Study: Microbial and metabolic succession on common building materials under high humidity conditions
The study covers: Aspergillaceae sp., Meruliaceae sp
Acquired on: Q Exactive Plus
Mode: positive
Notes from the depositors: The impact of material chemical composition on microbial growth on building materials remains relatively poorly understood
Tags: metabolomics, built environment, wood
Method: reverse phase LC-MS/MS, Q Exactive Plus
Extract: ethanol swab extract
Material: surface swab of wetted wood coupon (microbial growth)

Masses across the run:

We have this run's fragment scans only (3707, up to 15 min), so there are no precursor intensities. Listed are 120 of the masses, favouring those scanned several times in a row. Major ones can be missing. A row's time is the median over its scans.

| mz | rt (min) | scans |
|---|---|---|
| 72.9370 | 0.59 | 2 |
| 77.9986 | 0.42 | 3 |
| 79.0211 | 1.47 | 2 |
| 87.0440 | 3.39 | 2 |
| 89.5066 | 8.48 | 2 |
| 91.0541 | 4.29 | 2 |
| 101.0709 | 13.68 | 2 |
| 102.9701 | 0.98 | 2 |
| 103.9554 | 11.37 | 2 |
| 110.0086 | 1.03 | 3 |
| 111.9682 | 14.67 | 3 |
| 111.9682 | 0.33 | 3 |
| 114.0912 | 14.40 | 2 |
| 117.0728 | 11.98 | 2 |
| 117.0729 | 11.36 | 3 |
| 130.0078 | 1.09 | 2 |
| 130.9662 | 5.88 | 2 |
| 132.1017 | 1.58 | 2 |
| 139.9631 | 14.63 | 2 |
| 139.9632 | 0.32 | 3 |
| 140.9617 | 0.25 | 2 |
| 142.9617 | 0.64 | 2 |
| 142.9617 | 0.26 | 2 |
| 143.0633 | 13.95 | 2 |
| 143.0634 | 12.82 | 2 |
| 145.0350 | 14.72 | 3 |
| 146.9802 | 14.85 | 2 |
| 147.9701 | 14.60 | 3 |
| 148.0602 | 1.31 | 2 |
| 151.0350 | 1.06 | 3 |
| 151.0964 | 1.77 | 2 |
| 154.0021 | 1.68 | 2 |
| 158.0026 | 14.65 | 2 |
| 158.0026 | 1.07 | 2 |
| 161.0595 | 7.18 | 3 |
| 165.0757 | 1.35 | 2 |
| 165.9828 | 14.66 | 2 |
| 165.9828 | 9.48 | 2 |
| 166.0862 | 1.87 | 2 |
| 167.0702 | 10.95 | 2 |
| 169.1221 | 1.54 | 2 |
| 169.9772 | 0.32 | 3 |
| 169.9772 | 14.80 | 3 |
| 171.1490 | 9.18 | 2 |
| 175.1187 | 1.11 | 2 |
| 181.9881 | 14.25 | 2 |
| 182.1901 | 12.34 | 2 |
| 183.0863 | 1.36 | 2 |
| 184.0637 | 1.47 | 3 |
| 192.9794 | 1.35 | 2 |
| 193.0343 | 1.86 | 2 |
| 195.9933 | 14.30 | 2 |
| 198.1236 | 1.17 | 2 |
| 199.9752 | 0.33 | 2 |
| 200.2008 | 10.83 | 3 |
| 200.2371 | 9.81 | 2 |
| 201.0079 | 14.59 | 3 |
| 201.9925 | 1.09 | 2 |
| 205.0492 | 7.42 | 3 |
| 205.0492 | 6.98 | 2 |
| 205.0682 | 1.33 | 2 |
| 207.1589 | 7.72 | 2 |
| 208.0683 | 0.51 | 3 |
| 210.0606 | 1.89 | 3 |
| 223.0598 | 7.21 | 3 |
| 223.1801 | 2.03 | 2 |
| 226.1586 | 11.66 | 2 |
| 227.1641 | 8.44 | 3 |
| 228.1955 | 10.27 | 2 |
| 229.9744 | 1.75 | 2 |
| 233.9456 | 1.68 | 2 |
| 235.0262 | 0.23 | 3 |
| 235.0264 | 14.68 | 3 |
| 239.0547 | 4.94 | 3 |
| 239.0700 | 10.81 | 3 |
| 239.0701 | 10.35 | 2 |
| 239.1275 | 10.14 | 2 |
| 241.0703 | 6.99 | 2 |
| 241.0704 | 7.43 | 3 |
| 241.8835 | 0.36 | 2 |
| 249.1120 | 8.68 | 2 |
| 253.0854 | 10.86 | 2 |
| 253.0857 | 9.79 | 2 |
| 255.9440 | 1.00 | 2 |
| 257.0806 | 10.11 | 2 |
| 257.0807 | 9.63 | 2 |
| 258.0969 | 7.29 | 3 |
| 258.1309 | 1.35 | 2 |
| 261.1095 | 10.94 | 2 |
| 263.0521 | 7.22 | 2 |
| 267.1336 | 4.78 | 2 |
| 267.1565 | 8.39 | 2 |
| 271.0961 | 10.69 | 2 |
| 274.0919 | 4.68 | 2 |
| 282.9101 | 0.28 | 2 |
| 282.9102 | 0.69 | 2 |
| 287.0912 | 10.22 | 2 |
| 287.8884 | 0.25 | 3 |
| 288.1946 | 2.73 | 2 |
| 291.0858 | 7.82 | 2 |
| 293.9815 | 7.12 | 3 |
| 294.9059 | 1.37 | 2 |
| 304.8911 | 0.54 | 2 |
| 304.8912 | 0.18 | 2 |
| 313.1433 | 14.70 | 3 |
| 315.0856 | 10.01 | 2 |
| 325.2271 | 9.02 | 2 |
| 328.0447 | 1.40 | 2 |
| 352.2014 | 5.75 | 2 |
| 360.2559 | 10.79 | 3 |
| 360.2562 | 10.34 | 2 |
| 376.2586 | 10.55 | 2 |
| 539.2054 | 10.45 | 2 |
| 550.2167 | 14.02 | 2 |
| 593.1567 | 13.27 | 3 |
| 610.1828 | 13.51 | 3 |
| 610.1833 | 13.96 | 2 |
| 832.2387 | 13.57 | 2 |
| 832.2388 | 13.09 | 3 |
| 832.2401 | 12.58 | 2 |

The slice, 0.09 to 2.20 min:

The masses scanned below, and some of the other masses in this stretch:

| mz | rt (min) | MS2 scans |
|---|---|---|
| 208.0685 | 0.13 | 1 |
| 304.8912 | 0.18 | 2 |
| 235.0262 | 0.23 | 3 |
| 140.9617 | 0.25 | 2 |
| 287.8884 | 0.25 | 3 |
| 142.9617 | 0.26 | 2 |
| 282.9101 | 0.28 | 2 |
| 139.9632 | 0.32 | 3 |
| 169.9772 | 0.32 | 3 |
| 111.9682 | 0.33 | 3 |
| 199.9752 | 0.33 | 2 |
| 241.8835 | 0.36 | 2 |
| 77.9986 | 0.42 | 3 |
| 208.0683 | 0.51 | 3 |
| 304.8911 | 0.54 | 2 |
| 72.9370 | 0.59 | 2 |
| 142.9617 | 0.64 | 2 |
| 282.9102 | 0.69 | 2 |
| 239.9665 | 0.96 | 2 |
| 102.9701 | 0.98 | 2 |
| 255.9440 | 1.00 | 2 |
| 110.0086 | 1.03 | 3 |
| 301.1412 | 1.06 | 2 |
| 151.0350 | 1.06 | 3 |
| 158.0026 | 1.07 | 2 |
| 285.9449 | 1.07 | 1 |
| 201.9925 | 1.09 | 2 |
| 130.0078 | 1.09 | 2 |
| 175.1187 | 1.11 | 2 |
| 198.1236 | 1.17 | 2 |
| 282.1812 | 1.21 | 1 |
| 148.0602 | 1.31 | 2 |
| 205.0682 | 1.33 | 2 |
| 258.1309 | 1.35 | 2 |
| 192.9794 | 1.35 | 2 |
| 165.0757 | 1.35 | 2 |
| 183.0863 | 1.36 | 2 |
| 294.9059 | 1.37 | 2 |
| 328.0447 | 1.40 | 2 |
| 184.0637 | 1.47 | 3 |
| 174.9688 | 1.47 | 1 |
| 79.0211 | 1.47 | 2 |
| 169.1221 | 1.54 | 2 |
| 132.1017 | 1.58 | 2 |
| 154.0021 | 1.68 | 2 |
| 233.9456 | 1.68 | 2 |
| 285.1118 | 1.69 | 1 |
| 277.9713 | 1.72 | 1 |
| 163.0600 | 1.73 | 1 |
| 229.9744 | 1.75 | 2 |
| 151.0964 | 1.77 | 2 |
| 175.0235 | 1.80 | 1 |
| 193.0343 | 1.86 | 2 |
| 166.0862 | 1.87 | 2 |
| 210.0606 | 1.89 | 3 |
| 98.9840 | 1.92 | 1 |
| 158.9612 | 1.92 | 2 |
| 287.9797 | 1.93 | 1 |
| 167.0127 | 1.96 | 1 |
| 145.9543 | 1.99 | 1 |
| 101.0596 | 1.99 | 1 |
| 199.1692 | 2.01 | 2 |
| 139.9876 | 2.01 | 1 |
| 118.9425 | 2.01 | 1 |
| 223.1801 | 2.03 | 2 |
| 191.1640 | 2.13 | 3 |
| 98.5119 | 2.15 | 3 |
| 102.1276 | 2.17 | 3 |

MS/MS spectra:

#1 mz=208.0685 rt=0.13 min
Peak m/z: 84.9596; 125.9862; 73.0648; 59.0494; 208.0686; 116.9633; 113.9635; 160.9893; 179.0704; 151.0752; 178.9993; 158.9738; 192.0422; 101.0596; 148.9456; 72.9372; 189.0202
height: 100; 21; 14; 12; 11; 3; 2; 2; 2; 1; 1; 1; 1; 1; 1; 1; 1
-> Low-mass fragments fit 73.0648 C4H9O+, 59.0494 C3H7O+.

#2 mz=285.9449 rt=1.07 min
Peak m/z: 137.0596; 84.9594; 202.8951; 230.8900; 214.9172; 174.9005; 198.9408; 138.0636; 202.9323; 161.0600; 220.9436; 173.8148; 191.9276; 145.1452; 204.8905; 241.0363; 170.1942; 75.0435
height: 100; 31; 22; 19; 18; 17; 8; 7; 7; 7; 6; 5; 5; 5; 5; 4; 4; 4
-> Likely inorganic or metal-containing ion. (p = 0.65)

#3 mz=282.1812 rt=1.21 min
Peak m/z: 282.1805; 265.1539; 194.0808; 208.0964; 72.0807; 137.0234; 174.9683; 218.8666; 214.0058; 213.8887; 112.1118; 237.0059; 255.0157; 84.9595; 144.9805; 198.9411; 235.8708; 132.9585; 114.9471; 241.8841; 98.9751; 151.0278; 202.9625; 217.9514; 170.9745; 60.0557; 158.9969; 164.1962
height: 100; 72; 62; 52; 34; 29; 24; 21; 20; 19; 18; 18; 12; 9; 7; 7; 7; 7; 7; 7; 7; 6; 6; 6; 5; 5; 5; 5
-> Likely formula C14H23N3O3 ([M+H]+, ion C14H24N3O3+). (p = 0.83).
Annotated peaks:
72.0807 C4H10N+
112.1118 C7H14N+ (loss of C7H10N2O3)
137.0234 C7H5O3+ (loss of C7H19N3)
194.0808 C10H12NO3+ (loss of C4H12N2)
208.0964 C11H14NO3+ (loss of C3H10N2)
265.1539 C14H21N2O3+ (loss of NH3)
282.1805 C14H24N3O3+ (precursor)
Chance of each structure for C14H23N3O3 [M+H]+:
NCCCCNCCCNC(=O)c1ccc(O)cc1O (in silico), p=10%
N-[4-(3-aminopropylamino)butyl]-3,4-dihydroxybenzamide, NCCCNCCCCNC(=O)c1ccc(O)c(O)c1, p=3%
something else, p=87%

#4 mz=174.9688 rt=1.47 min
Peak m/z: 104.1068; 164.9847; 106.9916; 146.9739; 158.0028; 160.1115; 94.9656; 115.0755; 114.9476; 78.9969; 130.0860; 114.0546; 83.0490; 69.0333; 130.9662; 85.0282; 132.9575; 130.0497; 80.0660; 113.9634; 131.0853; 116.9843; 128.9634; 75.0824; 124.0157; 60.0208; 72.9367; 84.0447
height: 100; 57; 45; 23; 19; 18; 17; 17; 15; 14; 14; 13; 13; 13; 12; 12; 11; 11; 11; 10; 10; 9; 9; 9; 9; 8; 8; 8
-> Mass differences fit CO to 146.9739, C2H2O to 132.9575, C2H4O2 to 114.9476.

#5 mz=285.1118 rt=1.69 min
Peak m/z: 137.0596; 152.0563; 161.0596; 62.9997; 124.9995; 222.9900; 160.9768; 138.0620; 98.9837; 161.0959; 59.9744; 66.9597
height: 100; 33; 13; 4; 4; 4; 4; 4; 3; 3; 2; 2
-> [M+H]+ of C17H16O4; a weak lead is 3,9-Dimethoxypterocarpan, COc1ccc2c(c1)OC1c3ccc(OC)cc3OCC21 or something close to it. (p = 0.61).
Annotated peaks:
137.0596 C8H9O2+ (loss of C9H8O2)
161.0596 C10H9O2+ (loss of C7H8O2)
Chance of each structure for C17H16O4 [M+H]+:
3,9-Dimethoxypterocarpan, COc1ccc2c(c1)OC1c3ccc(OC)cc3OCC21, p=22%
Homopterocarpin, COc1ccc2c(c1)OCC1Oc3cc(OC)ccc3C21, p=15%
2,9-dimethoxy-6a,11a-dihydro-6H-[1]benzofuro[3,2-c]chromene, COc1ccc2c(c1)OC1c3cc(OC)ccc3OCC21, p=4%
something else, p=59%

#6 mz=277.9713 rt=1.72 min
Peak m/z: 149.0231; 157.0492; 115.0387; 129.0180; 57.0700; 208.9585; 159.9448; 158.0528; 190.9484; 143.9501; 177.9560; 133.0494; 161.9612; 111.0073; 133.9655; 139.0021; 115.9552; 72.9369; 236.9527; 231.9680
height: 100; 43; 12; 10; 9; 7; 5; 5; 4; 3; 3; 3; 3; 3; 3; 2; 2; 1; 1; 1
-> Low-mass fragments fit 129.0180 C5H5O4+, 57.0700 C4H9+.

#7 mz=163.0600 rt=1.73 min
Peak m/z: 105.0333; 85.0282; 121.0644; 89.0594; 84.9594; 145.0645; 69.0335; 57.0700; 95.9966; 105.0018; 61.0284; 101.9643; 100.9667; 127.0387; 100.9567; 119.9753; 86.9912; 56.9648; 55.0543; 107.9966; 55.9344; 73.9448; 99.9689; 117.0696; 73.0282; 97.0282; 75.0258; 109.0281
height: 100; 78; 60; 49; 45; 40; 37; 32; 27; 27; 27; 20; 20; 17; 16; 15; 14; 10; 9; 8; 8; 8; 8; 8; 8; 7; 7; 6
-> Ion formula C6H11O5+; adduct and structure open.

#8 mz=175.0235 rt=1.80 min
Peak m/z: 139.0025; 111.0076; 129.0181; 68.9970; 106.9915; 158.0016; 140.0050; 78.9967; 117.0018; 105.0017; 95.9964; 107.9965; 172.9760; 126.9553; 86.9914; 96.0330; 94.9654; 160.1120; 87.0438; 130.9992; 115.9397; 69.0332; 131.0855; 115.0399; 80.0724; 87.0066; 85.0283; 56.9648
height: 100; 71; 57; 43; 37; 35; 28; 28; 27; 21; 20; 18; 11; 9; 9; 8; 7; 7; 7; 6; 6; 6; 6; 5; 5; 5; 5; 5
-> Ion formula C6H7O6+; adduct and structure open. (p = 1.00). Class: Carboxylic acids and derivatives.
Annotated peaks:
68.9970 C3HO2+ (loss of C3H6O4)
69.0332 C4H5O+ (loss of C2H2O5)
85.0283 C4H5O2+ (loss of C2H2O4)
87.0066 C3H3O3+ (loss of C3H4O3)
87.0438 C4H7O2+ (loss of C2O4)
111.0076 C5H3O3+ (loss of CH2O2 + H2O)
129.0181 C5H5O4+ (loss of CH2O2)
Chance of each structure:
Citric acid, O=C(O)CC(O)(CC(=O)O)C(=O)O as [M+H-H2O]+, p=29%
3,4-dihydroxyhexa-2,4-dienedioic acid, O=C(O)C=C(O)C(O)=CC(=O)O as [M+H]+, p=17%
Aconitic acid, O=C(O)C=C(CC(=O)O)C(=O)O as [M+H]+, p=15%
something else, p=39%

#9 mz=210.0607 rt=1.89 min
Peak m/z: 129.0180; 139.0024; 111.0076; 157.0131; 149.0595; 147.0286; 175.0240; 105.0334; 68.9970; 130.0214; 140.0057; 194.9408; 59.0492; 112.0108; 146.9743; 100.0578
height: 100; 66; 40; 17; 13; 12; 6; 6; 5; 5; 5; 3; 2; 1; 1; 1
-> Likely Citric acid, O=C(O)CC(O)(CC(=O)O)C(=O)O (C6H8O7, [M+NH4]+). (p = 0.83). Class: Carboxylic acids and derivatives.
Annotated peaks:
68.9970 C3HO2+
111.0076 C5H3O3+
129.0180 C5H5O4+
147.0286 C5H7O5+ (loss of CH5NO2)
157.0131 C6H5O5+ (loss of 2 H2O + NH3)
175.0240 C6H7O6+ (loss of H2O + NH3)
Chance of each structure for C6H8O7 [M+NH4]+:
Citric acid, O=C(O)CC(O)(CC(=O)O)C(=O)O, p=83%
something else, p=17%

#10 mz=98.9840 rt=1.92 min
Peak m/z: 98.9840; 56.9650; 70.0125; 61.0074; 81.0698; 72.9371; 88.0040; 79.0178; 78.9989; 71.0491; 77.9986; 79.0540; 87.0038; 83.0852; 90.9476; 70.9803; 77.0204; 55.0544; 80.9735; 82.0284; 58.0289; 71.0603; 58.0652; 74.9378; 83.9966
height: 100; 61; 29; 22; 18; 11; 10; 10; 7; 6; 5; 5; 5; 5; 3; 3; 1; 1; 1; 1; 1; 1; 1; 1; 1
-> Unassigned.

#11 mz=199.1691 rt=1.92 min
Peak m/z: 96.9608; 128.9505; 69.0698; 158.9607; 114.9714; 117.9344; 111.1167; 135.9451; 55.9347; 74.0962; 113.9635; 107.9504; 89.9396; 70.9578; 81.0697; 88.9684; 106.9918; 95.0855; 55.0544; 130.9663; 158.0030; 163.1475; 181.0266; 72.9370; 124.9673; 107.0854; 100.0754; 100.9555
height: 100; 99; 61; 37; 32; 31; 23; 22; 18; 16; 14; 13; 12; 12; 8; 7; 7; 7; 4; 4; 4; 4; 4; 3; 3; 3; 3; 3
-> Ion formula probably C12H23O2+. Some main peaks are unassigned, so the spectrum may be mixed.

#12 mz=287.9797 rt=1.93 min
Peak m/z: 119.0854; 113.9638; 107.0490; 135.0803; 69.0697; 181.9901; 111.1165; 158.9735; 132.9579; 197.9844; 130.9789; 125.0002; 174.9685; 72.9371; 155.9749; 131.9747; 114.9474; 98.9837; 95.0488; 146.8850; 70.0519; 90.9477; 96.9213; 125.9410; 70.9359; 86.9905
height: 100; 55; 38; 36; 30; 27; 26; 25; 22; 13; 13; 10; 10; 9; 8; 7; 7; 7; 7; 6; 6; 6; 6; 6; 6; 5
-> Likely inorganic or metal-containing ion. A better scan would help confirm this. (p = 0.78)

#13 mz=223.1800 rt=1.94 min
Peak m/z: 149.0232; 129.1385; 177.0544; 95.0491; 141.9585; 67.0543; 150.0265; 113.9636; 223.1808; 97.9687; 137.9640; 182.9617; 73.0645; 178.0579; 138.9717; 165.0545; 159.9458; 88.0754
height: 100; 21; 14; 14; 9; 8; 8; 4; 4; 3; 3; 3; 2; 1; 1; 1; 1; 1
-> Ion formula C13H23N2O+; adduct and structure open. A better scan would help confirm this. Some main peaks are unassigned, so the spectrum may be mixed.

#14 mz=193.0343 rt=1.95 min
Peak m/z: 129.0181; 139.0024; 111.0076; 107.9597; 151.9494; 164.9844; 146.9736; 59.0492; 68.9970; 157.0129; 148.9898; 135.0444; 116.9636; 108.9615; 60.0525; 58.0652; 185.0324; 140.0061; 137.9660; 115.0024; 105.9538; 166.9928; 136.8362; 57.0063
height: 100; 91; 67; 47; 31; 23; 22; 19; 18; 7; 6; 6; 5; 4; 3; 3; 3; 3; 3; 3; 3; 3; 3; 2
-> Elutes with scan 9, and the two masses fit one molecule, C6H8O7, as [M+NH4]+ there and [M+H]+ here. [M+H]+ of C6H8O7; a weak lead is Citric acid, O=C(O)CC(O)(CC(=O)O)C(=O)O or something close to it. (p = 0.54). Class: Carboxylic acids and derivatives.
Annotated peaks:
59.0492 C3H7O+ (loss of C3H2O6)
68.9970 C3HO2+ (loss of C3H8O5)
111.0076 C5H3O3+
129.0181 C5H5O4+ (loss of CH2O2 + H2O)
157.0129 C6H5O5+ (loss of 2 H2O)
Chance of each structure for C6H8O7 [M+H]+:
Citric acid, O=C(O)CC(O)(CC(=O)O)C(=O)O, p=39%
2-(dioxiran-3-ylmethyl)-2-hydroxybutanedioic acid, O=C(O)CC(O)(CC1OO1)C(=O)O, p=8%
2-[(3R)-3,5,5-trihydroxy-2-oxooxolan-3-yl]acetic acid, O=C(O)CC1(O)CC(O)(O)OC1=O, p=5%
2-(1-hydroperoxyethenyl)-2-hydroxybutanedioic acid, C=C(OO)C(O)(CC(=O)O)C(=O)O, p=4%
something else, p=44%

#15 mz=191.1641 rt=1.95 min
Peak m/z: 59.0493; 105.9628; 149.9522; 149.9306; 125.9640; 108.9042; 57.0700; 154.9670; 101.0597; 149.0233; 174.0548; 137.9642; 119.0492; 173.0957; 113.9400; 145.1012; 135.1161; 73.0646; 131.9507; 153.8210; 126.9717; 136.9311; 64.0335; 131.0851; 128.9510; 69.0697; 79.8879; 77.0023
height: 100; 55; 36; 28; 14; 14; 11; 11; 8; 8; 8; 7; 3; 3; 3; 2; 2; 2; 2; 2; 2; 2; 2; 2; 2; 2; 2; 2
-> Likely formula C10H22O3 ([M+H]+, ion C10H23O3+). Some main peaks are unassigned, so the spectrum may be mixed.

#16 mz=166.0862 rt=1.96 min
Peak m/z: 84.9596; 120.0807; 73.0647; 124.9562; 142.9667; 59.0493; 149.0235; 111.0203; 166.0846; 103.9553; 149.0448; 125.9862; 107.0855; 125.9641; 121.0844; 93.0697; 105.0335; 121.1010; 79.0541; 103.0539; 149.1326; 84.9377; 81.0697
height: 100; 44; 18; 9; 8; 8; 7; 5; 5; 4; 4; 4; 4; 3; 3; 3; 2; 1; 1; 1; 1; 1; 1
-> Likely Phenylalanine, NC(Cc1ccccc1)C(=O)O (C9H11NO2, [M+H]+). Some main peaks are unassigned, so the spectrum may be mixed.

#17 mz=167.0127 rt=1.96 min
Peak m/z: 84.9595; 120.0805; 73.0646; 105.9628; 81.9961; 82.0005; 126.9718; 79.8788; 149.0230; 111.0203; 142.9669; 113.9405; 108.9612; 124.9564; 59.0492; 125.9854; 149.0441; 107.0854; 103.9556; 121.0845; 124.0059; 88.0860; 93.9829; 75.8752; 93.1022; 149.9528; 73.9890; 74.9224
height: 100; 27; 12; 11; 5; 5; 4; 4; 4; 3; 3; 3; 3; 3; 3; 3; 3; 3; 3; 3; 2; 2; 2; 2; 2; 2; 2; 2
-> Unknown.

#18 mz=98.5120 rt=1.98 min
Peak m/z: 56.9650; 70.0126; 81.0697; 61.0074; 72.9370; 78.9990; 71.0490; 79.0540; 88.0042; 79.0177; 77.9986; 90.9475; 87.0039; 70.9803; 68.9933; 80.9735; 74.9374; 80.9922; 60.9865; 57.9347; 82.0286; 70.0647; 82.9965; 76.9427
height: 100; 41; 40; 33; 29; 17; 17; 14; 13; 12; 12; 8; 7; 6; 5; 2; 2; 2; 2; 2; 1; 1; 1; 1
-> No confident match or formula.

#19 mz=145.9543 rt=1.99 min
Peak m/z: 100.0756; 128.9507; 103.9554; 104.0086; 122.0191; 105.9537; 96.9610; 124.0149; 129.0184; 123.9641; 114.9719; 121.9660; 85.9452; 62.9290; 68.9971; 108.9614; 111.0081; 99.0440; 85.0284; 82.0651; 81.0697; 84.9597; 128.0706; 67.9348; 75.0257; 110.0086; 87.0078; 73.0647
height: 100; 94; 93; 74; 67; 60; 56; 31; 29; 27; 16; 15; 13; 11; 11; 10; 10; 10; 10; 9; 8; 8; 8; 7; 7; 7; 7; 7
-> Likely inorganic or metal-containing ion. (p = 0.80)

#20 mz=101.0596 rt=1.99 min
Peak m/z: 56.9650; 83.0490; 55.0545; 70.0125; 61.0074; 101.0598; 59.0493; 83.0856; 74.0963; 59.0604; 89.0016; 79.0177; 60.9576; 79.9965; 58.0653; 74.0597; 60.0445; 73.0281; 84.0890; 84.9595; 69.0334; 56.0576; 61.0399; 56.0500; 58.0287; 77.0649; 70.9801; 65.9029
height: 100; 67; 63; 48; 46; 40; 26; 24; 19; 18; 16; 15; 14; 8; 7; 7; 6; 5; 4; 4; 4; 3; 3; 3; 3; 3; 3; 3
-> Ion formula C5H9O2+; adduct and structure open. Possibly formed in the source.

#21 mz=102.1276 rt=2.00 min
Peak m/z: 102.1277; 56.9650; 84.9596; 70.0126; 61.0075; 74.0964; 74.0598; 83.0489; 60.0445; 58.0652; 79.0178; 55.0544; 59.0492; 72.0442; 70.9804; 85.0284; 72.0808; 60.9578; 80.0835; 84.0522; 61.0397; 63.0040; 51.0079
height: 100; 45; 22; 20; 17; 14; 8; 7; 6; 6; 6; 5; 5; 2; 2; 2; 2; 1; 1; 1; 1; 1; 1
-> Ion formula C6H16N+; adduct and structure open.

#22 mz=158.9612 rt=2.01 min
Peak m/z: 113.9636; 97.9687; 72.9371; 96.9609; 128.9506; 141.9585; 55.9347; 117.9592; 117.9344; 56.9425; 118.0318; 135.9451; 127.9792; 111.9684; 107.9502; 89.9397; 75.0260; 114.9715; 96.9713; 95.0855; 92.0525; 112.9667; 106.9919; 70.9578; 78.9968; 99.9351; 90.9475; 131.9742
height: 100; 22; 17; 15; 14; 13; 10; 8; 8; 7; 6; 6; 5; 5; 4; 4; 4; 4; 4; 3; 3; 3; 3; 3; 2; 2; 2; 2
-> Likely inorganic or metal-containing ion. (p = 0.80)

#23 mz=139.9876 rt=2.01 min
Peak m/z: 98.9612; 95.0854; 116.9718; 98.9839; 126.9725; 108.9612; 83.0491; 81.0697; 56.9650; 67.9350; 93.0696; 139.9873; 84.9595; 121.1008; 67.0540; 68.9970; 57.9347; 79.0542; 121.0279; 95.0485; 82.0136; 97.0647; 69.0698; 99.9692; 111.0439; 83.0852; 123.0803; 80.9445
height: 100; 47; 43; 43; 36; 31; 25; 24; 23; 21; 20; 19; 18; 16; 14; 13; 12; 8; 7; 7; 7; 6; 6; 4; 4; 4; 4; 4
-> Likely inorganic or metal-containing ion. A better scan would help confirm this. (p = 0.78)

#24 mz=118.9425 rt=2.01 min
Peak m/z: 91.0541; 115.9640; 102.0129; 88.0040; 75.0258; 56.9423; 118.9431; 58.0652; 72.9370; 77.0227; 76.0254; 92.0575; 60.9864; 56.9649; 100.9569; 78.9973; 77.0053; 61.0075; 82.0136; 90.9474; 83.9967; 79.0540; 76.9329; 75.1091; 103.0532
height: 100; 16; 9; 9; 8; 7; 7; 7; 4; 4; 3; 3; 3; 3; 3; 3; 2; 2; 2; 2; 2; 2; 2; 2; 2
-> Not annotated.

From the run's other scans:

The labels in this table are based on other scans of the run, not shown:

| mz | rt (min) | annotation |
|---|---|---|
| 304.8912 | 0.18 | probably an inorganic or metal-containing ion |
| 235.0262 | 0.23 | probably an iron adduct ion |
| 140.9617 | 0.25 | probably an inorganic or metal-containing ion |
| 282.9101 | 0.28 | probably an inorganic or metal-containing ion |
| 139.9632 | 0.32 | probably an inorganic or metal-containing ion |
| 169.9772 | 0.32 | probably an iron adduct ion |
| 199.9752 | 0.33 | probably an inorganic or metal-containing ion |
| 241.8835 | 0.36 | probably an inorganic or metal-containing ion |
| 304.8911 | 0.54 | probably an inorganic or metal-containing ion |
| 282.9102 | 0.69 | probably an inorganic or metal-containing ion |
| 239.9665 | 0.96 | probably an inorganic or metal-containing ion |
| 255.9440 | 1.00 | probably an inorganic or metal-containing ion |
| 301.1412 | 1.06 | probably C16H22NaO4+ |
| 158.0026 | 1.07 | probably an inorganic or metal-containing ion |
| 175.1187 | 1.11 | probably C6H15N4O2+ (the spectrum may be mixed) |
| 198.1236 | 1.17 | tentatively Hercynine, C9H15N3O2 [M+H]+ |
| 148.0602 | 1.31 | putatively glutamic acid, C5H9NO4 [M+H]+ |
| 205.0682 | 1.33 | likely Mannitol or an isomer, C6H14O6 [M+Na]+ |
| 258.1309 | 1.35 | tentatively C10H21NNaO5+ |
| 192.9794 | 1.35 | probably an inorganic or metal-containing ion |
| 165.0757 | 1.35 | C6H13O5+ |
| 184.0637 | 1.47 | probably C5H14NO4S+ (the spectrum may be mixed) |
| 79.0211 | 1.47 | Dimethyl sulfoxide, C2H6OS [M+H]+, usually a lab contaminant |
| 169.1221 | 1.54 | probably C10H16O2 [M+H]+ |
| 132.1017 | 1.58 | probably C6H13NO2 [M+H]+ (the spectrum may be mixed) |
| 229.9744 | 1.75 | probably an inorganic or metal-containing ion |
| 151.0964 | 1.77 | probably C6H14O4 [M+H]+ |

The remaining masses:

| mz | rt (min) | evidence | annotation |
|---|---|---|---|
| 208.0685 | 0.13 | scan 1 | unknown |
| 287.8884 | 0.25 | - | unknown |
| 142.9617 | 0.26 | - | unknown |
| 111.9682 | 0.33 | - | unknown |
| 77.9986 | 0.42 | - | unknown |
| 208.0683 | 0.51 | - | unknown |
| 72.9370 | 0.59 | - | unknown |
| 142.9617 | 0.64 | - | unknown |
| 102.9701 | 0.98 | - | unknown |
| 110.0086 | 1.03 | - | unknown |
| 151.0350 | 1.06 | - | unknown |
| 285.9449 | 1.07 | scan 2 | probably an inorganic or metal-containing ion |
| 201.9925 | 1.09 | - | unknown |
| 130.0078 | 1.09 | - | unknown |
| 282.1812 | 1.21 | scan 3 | probably C14H23N3O3 [M+H]+ |
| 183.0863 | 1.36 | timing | probably [M+H]+ of the molecule that gives 205.0682 (likely Mannitol or an isomer) |
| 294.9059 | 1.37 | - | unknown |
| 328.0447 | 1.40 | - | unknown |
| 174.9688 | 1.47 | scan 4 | unknown |
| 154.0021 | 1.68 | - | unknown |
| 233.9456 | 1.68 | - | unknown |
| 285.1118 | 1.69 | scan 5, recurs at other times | tentatively 3,9-Dimethoxypterocarpan or an isomer, C17H16O4 [M+H]+ (perhaps background, or a peak's tail) |
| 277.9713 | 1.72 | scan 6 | unknown |
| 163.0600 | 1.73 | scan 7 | probably C6H11O5+ |
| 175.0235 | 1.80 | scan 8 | C6H7O6+ |
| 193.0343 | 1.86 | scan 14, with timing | probably [M+H]+ of the molecule that gives 210.0606 (likely Citric acid) |
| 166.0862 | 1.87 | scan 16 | likely Phenylalanine, C9H11NO2 [M+H]+ (the spectrum may be mixed) |
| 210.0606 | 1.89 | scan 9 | likely Citric acid, C6H8O7 [M+NH4]+ |
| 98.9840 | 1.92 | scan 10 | unknown |
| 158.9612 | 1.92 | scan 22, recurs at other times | probably an inorganic or metal-containing ion (perhaps background, or a peak's tail) |
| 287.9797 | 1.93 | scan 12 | probably an inorganic or metal-containing ion |
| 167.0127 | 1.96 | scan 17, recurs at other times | unknown (perhaps background, or a peak's tail) |
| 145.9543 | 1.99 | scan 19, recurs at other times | probably an inorganic or metal-containing ion (perhaps background, or a peak's tail) |
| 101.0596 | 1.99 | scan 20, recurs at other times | probably C5H9O2+ (perhaps background, or a peak's tail) |
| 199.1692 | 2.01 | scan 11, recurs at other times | tentatively C12H23O2+ (the spectrum may be mixed) (perhaps background, or a peak's tail) |
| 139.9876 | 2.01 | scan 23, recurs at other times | probably an inorganic or metal-containing ion (perhaps background, or a peak's tail) |
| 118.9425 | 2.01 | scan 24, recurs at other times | unknown (perhaps background, or a peak's tail) |
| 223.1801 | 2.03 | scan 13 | probably C13H23N2O+ (the spectrum may be mixed) |
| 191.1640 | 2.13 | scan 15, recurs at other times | probably C10H22O3 [M+H]+ (the spectrum may be mixed) (perhaps background, or a peak's tail) |
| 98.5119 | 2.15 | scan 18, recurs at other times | unknown (perhaps background, or a peak's tail) |
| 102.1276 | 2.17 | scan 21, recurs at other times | probably C6H16N+ (perhaps background, or a peak's tail) |

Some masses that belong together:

- At 1.33 min, 2 masses probably come from one molecule, likely Mannitol or an isomer (C6H14O6): 205.0682 [M+Na]+ and 183.0863 [M+H]+.
- At 1.89 min, 2 masses probably come from one molecule, likely Citric acid (C6H8O7): 210.0606 [M+NH4]+ and 193.0343 [M+H]+.